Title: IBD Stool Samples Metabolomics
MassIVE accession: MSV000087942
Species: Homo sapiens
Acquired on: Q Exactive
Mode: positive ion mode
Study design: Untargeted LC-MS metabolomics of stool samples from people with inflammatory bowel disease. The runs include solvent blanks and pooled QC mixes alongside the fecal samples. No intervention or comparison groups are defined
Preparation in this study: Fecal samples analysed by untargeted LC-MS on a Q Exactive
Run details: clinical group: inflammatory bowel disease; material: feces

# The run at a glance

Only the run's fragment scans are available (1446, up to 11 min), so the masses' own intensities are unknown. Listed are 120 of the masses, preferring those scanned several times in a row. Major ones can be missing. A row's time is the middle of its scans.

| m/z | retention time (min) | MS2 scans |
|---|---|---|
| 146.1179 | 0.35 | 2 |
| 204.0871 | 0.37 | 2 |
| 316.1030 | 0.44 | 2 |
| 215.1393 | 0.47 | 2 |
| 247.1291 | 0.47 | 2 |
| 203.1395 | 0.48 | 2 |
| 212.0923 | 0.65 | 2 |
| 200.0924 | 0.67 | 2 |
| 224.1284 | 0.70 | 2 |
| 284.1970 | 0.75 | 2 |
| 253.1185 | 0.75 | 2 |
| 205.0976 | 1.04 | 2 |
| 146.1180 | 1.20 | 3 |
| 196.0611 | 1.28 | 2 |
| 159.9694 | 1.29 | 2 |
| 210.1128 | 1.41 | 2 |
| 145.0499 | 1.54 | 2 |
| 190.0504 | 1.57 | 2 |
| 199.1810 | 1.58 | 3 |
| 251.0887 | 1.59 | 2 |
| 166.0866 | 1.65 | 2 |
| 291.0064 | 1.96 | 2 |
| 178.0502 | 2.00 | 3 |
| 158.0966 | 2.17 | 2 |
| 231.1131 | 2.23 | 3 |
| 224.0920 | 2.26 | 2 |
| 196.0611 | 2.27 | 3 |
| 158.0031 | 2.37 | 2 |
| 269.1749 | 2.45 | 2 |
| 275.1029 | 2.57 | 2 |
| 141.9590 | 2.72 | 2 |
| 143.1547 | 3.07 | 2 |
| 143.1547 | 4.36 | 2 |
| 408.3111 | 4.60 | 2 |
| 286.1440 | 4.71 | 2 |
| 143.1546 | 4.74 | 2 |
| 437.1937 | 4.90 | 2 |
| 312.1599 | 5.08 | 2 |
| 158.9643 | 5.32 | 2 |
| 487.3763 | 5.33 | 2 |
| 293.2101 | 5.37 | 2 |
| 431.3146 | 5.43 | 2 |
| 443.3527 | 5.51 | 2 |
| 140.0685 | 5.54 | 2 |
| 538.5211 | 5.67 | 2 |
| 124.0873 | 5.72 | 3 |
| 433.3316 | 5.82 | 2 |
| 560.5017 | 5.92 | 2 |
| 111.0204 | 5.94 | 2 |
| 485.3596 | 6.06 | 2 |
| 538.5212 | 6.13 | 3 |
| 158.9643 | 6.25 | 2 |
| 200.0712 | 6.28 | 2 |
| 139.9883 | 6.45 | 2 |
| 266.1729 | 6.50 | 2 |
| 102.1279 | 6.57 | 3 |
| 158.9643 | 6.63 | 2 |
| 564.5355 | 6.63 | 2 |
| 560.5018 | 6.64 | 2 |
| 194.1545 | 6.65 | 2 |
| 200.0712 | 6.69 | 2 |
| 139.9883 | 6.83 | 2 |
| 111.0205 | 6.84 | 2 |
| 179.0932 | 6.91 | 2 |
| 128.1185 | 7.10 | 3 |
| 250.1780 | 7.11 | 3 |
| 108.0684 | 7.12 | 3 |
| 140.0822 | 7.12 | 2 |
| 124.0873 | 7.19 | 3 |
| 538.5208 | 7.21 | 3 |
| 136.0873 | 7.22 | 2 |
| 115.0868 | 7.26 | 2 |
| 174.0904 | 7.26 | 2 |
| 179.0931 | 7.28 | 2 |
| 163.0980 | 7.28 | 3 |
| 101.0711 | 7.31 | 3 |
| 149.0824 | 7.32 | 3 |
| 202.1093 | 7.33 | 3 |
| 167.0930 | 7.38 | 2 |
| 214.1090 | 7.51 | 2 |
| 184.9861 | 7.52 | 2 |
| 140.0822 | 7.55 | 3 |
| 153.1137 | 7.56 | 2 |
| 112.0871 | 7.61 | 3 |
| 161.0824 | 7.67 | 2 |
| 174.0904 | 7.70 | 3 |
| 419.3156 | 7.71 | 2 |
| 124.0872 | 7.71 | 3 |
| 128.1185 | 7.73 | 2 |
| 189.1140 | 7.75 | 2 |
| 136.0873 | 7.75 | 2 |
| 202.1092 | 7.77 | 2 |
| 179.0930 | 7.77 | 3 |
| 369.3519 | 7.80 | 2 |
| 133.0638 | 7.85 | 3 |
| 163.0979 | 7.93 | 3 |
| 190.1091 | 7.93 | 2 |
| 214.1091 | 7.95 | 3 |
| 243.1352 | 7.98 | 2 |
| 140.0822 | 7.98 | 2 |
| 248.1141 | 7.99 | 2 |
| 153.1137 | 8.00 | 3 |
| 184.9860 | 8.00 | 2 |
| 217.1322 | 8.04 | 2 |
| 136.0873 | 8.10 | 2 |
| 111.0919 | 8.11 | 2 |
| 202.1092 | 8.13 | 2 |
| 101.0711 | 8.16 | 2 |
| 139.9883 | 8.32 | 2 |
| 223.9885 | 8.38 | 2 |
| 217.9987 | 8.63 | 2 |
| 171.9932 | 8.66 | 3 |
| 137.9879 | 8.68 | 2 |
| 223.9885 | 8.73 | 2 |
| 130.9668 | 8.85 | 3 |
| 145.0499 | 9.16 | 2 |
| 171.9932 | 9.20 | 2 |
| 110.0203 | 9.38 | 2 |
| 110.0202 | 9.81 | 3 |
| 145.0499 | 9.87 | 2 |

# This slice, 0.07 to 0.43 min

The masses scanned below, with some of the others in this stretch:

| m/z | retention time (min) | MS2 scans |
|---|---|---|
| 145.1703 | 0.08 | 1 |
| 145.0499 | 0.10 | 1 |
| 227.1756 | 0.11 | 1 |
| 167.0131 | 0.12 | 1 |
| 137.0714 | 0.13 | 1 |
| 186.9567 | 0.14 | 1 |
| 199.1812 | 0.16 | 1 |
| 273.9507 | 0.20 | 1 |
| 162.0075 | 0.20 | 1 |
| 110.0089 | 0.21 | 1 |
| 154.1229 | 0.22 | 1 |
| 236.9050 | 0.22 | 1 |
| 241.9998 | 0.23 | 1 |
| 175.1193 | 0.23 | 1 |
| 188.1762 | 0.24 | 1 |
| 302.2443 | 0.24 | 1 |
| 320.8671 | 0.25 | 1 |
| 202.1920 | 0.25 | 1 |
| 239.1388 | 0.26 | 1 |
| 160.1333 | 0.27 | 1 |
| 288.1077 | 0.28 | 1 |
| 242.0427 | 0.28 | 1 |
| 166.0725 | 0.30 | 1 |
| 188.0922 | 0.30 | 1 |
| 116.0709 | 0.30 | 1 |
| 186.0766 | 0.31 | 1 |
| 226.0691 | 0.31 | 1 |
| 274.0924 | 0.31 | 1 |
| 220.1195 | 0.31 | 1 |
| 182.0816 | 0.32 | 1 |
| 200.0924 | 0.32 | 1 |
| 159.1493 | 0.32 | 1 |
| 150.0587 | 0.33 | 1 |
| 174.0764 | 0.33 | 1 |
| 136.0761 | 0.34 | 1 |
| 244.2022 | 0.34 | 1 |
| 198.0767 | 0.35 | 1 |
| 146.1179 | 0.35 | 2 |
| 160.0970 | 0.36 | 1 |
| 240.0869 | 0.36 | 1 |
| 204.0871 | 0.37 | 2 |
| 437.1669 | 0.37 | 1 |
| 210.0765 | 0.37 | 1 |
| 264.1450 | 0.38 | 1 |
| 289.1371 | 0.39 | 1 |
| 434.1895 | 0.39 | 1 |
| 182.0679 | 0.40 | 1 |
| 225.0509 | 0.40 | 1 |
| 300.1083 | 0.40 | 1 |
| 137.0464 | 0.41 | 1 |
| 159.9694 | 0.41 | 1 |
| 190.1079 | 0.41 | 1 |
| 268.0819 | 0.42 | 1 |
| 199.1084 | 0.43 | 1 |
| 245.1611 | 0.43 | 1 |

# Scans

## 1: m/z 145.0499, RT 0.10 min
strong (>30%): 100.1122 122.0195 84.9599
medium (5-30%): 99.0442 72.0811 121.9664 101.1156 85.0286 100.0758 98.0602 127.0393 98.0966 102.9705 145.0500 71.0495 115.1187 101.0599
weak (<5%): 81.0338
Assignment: Ion formula C6H9O4+; adduct and structure open. Some main peaks are unassigned, so the spectrum may be mixed.

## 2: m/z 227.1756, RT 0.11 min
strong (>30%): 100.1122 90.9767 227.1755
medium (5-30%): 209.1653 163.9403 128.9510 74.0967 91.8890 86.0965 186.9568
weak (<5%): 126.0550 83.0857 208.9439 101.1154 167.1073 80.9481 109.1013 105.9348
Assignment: Best ion formula, uncertain: C12H23N2O2+. (p = 0.81).
Chance of each structure for C12H22N2O2 [M+H]+: 1,8-diazacyclotetradecane-2,7-dione, O=C1CCCCC(=O)NCCCCCCN1 24%; none of these 76%
Peak formulas, by exact mass: 74.0967 C4H12N+; 83.0857 C6H11+; 86.0965 C5H12N+; 100.1122 C6H14N+; 126.0550 C6H8NO2+; 209.1653 C12H21N2O+ (loss of H2O); 227.1755 precursor

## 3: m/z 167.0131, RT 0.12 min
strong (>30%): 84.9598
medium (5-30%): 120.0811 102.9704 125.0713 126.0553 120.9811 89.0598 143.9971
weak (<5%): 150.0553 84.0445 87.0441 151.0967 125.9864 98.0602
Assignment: Likely calcium adduct ion: CaC5H7N2O2+. (p = 0.86)

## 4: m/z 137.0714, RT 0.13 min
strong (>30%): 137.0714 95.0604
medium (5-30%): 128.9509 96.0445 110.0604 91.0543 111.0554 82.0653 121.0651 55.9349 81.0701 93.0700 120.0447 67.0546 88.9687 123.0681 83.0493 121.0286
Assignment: Best ion formula, uncertain: C7H9N2O+. A better scan would help confirm this. (p = 0.89).
Peak formulas, by exact mass: 67.0546 C5H7+ (loss of C2H2N2O); 81.0701 C6H9+ (loss of CN2O); 82.0653 C5H8N+ (loss of C2HNO); 83.0493 C5H7O+ (loss of C2H2N2); 95.0604 C5H7N2+ (loss of C2H2O); 96.0445 C5H6NO+ (loss of C2H3N); 110.0604 C6H8NO+ (loss of HCN); 111.0554 C5H7N2O+ (loss of C2H2); 120.0447 C7H6NO+ (loss of NH3); 137.0714 precursor

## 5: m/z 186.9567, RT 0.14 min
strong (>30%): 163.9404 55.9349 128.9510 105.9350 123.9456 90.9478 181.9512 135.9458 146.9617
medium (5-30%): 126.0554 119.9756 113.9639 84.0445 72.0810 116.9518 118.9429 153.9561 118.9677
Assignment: Likely inorganic or metal-containing ion. (p = 0.80)

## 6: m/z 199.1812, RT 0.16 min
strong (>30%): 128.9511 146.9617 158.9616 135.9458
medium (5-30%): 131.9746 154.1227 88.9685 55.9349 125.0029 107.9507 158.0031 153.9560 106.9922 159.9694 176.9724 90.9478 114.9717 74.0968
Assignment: Best ion formula, uncertain: C11H23N2O+. The call may need more than this one scan. Some main peaks are unassigned, so the spectrum may be mixed.

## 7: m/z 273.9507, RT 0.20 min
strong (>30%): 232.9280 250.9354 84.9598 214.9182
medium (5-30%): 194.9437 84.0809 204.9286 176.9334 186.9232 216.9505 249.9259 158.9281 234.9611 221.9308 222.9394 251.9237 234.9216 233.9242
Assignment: Likely inorganic or metal-containing ion. (p = 0.80)

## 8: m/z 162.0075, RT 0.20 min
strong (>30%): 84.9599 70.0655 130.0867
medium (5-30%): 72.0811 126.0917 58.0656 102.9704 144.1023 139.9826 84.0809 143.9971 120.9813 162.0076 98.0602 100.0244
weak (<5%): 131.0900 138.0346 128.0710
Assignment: Likely magnesium adduct ion: MgC3H8NO3S+. A better scan would help confirm this. (p = 0.71)

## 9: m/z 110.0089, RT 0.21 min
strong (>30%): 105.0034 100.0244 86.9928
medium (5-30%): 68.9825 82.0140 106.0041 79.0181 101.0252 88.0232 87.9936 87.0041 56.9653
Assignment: Likely magnesium adduct ion: MgC3H4NO2+. (p = 0.96)

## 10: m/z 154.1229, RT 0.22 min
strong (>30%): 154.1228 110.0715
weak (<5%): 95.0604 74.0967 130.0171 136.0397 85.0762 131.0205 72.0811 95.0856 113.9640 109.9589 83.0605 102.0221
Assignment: Best ion formula, uncertain: C9H16NO+. A better scan would help confirm this.

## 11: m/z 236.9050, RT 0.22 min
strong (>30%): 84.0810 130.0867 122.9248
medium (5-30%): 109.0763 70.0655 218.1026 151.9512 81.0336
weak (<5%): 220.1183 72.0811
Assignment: Formula: undetermined. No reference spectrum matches.

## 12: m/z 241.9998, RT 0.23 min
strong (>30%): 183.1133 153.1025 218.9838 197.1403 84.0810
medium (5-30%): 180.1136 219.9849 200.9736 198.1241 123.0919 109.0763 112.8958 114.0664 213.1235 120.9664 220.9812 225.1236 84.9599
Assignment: Likely inorganic or metal-containing ion. A better scan would help confirm this. (p = 0.78)

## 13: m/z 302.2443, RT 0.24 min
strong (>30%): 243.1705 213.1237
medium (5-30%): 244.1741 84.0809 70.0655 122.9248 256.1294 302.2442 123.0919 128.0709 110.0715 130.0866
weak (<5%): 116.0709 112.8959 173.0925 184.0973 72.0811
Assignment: Mass differences fit C3H9N to 243.1705. By mass alone: 130.0866 C6H12NO2+, 128.0709 C6H10NO2+, 84.0809 C5H10N+, 70.0655 C4H8N+. Ranked ion formulas (unconfirmed): C15H32N3O3+, score 0.11. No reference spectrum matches.

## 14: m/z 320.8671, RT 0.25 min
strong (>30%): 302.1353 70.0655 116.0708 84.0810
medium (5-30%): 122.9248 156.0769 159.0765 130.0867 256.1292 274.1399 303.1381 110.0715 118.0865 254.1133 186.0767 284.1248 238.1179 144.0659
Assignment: Likely inorganic or metal-containing ion. A better scan would help confirm this. (p = 0.77)

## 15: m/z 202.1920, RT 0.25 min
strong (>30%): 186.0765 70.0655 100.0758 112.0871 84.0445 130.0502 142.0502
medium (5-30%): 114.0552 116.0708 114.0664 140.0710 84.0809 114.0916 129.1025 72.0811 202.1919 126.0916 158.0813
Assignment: Ion formula C10H24N3O+; adduct and structure open. A better scan would help confirm this.

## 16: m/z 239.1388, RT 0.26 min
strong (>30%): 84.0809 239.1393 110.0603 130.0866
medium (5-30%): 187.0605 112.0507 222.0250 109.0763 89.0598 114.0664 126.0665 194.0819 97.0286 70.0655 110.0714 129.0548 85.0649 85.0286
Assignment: C12H19N2O3+; most likely C12H18N2O3 as [M+H]+. No structure assigned. (p = 0.72).
Chance of each structure for C12H18N2O3 [M+H]+: 2-amino-6-(2-methyl-4-oxopyridin-1-yl)hexanoic acid, Cc1cc(=O)ccn1CCCCC(N)C(=O)O 19%; NC(CCCCNc1ccc(O)cc1)C(=O)O (in silico) 9%; none of these 72%
Peak formulas, by exact mass: 70.0655 C4H8N+; 84.0809 C5H10N+; 85.0286 C4H5O2+; 85.0649 C5H9O+; 97.0286 C5H5O2+; 109.0763 C6H9N2+; 110.0603 C6H8NO+; 129.0548 C6H9O3+; 130.0866 C6H12NO2+; 194.0819 C10H12NO3+ (loss of C2H7N); 239.1393 precursor

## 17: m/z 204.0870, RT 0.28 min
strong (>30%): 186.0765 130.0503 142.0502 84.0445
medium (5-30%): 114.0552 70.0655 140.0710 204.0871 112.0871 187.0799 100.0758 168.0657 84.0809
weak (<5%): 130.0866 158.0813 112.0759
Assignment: C8H14NO5+; most likely C8H13NO5 as [M+H]+. No structure assigned. (p = 0.85). Class: Carboxylic acids and derivatives.
Peak formulas, by exact mass: 70.0655 C4H8N+; 84.0445 C4H6NO+; 84.0809 C5H10N+; 100.0758 C5H10NO+; 114.0552 C5H8NO2+ (loss of C3H6O3); 130.0503 C5H8NO3+ (loss of C3H6O2); 130.0866 C6H12NO2+ (loss of C2H2O3); 140.0710 C7H10NO2+ (loss of CH2O2 + H2O); 142.0502 C6H8NO3+ (loss of C2H6O2); 158.0813 C7H12NO3+ (loss of CH2O2); 168.0657 C8H10NO3+ (loss of 2 H2O); 186.0765 C8H12NO4+ (loss of H2O); 204.0871 precursor

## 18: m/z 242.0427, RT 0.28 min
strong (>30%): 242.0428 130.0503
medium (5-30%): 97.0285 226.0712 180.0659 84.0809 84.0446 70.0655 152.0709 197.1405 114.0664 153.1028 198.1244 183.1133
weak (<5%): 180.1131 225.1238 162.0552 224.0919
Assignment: C8H13KNO5+; most likely C8H13NO5 as [M+K]+. No structure assigned. This ion alone may not settle the call. (p = 0.79).
Peak formulas, by exact mass: 70.0655 C4H8N+; 84.0446 C4H6NO+; 84.0809 C5H10N+; 97.0285 C5H5O2+; 130.0503 C5H8NO3+; 152.0709 C8H10NO2+; 242.0428 precursor

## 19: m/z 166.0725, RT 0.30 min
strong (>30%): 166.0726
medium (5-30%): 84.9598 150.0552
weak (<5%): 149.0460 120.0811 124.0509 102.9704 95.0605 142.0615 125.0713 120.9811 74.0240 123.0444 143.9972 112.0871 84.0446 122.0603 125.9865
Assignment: C6H8N5O+; most likely C6H7N5O as [M+H]+. No structure assigned.

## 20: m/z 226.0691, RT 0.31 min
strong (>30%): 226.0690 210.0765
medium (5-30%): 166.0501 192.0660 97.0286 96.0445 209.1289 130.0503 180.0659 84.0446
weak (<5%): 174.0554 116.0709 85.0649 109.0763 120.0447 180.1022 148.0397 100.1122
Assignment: Comes out with scan 17, and together they fit one molecule, C8H13NO5, as [M+H]+ there and [M+Na]+ here. The ion is then C8H13NNaO5+.
Peak formulas, by exact mass: 84.0446 C4H6NO+; 85.0649 C5H9O+; 96.0445 C5H6NO+; 97.0286 C5H5O2+; 116.0709 C5H10NO2+; 120.0447 C7H6NO+; 130.0503 C5H8NO3+ (loss of C3H5NaO2); 148.0397 C8H6NO2+; 166.0501 C8H8NO3+; 226.0690 precursor

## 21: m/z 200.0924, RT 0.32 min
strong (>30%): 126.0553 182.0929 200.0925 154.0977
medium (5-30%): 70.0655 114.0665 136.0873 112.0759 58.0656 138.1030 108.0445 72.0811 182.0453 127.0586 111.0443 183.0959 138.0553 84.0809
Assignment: By mass alone: 154.0977 C7H12N3O+, 138.0553 C7H8NO2+, 136.0873 C7H10N3+, 126.0553 C6H8NO2+, 112.0759 C6H10NO+, 111.0443 C6H7O2+, 108.0445 C6H6NO+, 84.0809 C5H10N+, 72.0811 C4H10N+, 70.0655 C4H8N+, 58.0656 C3H8N+. Formula: undetermined. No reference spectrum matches.

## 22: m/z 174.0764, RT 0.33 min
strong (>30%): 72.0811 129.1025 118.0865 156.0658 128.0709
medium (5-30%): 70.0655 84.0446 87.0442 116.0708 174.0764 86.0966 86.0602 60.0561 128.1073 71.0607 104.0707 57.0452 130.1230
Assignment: C7H12NO4+; most likely C7H11NO4 as [M+H]+. No structure assigned. (p = 0.82).
Peak formulas, by exact mass: 70.0655 C4H8N+; 72.0811 C4H10N+; 84.0446 C4H6NO+ (loss of C3H6O3); 86.0602 C4H8NO+ (loss of C3H4O3); 86.0966 C5H12N+ (loss of C2O4); 87.0442 C4H7O2+ (loss of C3H5NO2); 104.0707 C4H10NO2+ (loss of C3H2O2); 116.0708 C5H10NO2+ (loss of C2H2O2); 118.0865 C5H12NO2+ (loss of C2O2); 128.0709 C6H10NO2+ (loss of CH2O2); 156.0658 C7H10NO3+ (loss of H2O); 174.0764 precursor

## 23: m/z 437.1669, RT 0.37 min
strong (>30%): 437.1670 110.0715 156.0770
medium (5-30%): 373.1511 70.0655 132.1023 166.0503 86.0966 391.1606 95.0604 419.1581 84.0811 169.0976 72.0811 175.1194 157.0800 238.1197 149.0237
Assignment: Best ion formula, uncertain: C19H25N4O8+. (p = 0.80).
Peak formulas, by exact mass: 70.0655 C4H8N+; 72.0811 C4H10N+; 84.0811 C5H10N+; 86.0966 C5H12N+; 95.0604 C5H7N2+; 110.0715 C5H8N3+; 132.1023 C6H14NO2+; 149.0237 C8H5O3+; 156.0770 C6H10N3O2+; 166.0503 C8H8NO3+; 169.0976 C8H13N2O2+; 175.1194 C6H15N4O2+; 238.1197 C11H16N3O3+; 373.1511 C18H21N4O5+ (loss of CH2O2 + H2O); 391.1606 C18H23N4O6+ (loss of CH2O2); 419.1581 C19H23N4O7+ (loss of H2O); 437.1670 precursor

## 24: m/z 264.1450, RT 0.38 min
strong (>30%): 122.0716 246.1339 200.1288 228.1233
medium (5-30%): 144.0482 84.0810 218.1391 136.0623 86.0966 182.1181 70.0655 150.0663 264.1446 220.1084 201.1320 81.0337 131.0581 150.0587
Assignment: C11H22NO6+; most likely C11H21NO6 as [M+H]+. No structure assigned. (p = 0.90). Class: Carboxylic acids and derivatives.
Chance of each structure for C11H21NO6 [M+H]+: CC(C)CC(NCC(=O)C(O)C(O)CO)C(=O)O 13%; none of these 87%
Peak formulas, by exact mass: 70.0655 C4H8N+; 81.0337 C5H5O+; 84.0810 C5H10N+; 86.0966 C5H12N+; 182.1181 C10H16NO2+; 200.1288 C10H18NO3+ (loss of CH2O2 + H2O); 218.1391 C10H20NO4+ (loss of CH2O2); 228.1233 C11H18NO4+ (loss of 2 H2O); 246.1339 C11H20NO5+ (loss of H2O); 264.1446 precursor

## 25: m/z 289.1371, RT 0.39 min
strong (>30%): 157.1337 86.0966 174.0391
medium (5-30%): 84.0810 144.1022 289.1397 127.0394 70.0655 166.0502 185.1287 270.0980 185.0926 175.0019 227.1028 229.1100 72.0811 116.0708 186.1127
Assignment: By mass alone: 157.1337 C8H17N2O+, 144.1022 C7H14NO2+, 116.0708 C5H10NO2+, 86.0966 C5H12N+, 84.0810 C5H10N+, 72.0811 C4H10N+, 70.0655 C4H8N+. Formula: undetermined. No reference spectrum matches.

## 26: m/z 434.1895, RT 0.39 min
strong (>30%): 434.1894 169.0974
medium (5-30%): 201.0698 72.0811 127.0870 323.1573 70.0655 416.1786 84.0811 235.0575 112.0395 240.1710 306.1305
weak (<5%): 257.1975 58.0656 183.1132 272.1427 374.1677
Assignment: C17H32N5O4S2+; most likely C17H31N5O4S2 as [M+H]+. No structure assigned. (p = 0.87). Class: Carboxylic acids and derivatives.
Peak formulas, by exact mass: 58.0656 C3H8N+; 70.0655 C4H8N+; 72.0811 C4H10N+; 84.0811 C5H10N+; 112.0395 C5H6NO2+; 127.0870 C6H11N2O+; 169.0974 C8H13N2O2+; 183.1132 C9H15N2O2+; 240.1710 C12H22N3O2+; 257.1975 C12H25N4O2+; 272.1427 C12H22N3O2S+; 306.1305 C12H24N3O2S2+; 323.1573 C12H27N4O2S2+; 374.1677 C15H28N5O2S2+ (loss of C2H4O2); 416.1786 C17H30N5O3S2+ (loss of H2O); 434.1894 precursor

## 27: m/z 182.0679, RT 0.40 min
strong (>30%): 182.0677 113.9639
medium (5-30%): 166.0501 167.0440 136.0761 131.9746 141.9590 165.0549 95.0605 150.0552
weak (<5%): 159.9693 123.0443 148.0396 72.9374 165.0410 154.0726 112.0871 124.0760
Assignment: Best ion formula, uncertain: C6H8N5O2+. A better scan would help confirm this.

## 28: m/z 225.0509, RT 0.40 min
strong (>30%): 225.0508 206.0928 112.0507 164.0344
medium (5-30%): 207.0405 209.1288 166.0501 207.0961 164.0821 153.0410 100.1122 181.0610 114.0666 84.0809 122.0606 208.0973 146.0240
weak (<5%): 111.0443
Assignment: Best ion formula, uncertain: C9H9N2O5+.

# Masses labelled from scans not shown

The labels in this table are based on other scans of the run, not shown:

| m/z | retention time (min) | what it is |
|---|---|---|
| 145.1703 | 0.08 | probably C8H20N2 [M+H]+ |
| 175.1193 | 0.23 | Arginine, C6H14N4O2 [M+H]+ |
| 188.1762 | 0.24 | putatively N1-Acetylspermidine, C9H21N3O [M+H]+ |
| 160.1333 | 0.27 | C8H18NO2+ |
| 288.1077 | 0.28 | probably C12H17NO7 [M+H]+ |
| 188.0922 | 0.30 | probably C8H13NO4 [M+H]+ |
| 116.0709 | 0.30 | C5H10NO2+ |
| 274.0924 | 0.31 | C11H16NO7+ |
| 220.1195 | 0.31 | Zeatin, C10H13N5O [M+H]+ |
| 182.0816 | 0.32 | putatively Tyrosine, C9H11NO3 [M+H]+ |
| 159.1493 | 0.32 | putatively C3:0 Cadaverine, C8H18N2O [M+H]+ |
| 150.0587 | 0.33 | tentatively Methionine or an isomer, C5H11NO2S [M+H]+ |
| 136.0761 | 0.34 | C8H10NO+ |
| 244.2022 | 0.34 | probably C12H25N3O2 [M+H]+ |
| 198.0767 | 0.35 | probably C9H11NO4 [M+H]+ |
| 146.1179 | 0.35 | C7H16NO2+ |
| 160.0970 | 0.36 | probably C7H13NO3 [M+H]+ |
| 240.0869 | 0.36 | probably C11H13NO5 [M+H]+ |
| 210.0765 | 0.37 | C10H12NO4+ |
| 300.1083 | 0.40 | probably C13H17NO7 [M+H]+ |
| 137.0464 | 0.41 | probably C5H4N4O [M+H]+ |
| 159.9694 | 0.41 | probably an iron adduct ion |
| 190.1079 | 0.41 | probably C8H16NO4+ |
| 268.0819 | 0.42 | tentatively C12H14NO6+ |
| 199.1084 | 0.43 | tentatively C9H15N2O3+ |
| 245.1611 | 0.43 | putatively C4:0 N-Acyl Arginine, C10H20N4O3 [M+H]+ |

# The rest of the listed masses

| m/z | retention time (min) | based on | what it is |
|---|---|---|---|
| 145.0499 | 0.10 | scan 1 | probably C6H9O4+ (the spectrum may be mixed) |
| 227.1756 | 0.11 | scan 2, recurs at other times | tentatively C12H23N2O2+ (perhaps background, or a peak's tail) |
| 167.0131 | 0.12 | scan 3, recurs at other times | probably a calcium adduct ion (perhaps background, or a peak's tail) |
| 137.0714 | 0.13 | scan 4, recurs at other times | tentatively C7H9N2O+ (perhaps background, or a peak's tail) |
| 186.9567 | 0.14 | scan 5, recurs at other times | probably an inorganic or metal-containing ion (perhaps background, or a peak's tail) |
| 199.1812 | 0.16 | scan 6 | tentatively C11H23N2O+ (the spectrum may be mixed) |
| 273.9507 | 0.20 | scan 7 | probably an inorganic or metal-containing ion |
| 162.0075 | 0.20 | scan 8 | probably a magnesium adduct ion |
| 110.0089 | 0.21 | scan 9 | probably a magnesium adduct ion |
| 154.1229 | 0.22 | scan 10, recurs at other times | tentatively C9H16NO+ (perhaps background, or a peak's tail) |
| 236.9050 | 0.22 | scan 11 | unknown |
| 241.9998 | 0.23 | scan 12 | probably an inorganic or metal-containing ion |
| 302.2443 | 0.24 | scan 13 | unknown |
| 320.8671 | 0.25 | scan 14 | probably an inorganic or metal-containing ion |
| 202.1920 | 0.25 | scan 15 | probably C10H24N3O+ |
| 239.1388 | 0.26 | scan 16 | probably C12H18N2O3 [M+H]+ |
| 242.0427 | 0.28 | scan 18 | probably C8H13NO5 [M+K]+ |
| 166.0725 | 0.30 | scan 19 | probably C6H7N5O [M+H]+ |
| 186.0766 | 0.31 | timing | probably [M+H-H2O]+ of the molecule that gives 204.0871 (C8H13NO5) |
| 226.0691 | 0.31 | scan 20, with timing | probably [M+Na]+ of the molecule that gives 204.0871 (C8H13NO5) |
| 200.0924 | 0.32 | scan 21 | unknown |
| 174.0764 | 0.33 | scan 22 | probably C7H11NO4 [M+H]+ |
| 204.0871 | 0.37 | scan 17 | probably C8H13NO5 [M+H]+ |
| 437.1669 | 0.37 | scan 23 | tentatively C19H25N4O8+ |
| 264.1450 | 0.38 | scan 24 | probably C11H21NO6 [M+H]+ |
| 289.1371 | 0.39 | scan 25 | unknown |
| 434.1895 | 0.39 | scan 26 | probably C17H31N5O4S2 [M+H]+ |
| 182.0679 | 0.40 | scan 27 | tentatively C6H8N5O2+ |
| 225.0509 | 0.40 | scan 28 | tentatively C9H9N2O5+ |

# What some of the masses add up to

- At 0.37 min, 3 masses probably come from one molecule, C8H13NO5: 204.0871 [M+H]+, 226.0691 [M+Na]+ and 186.0766 [M+H-H2O]+.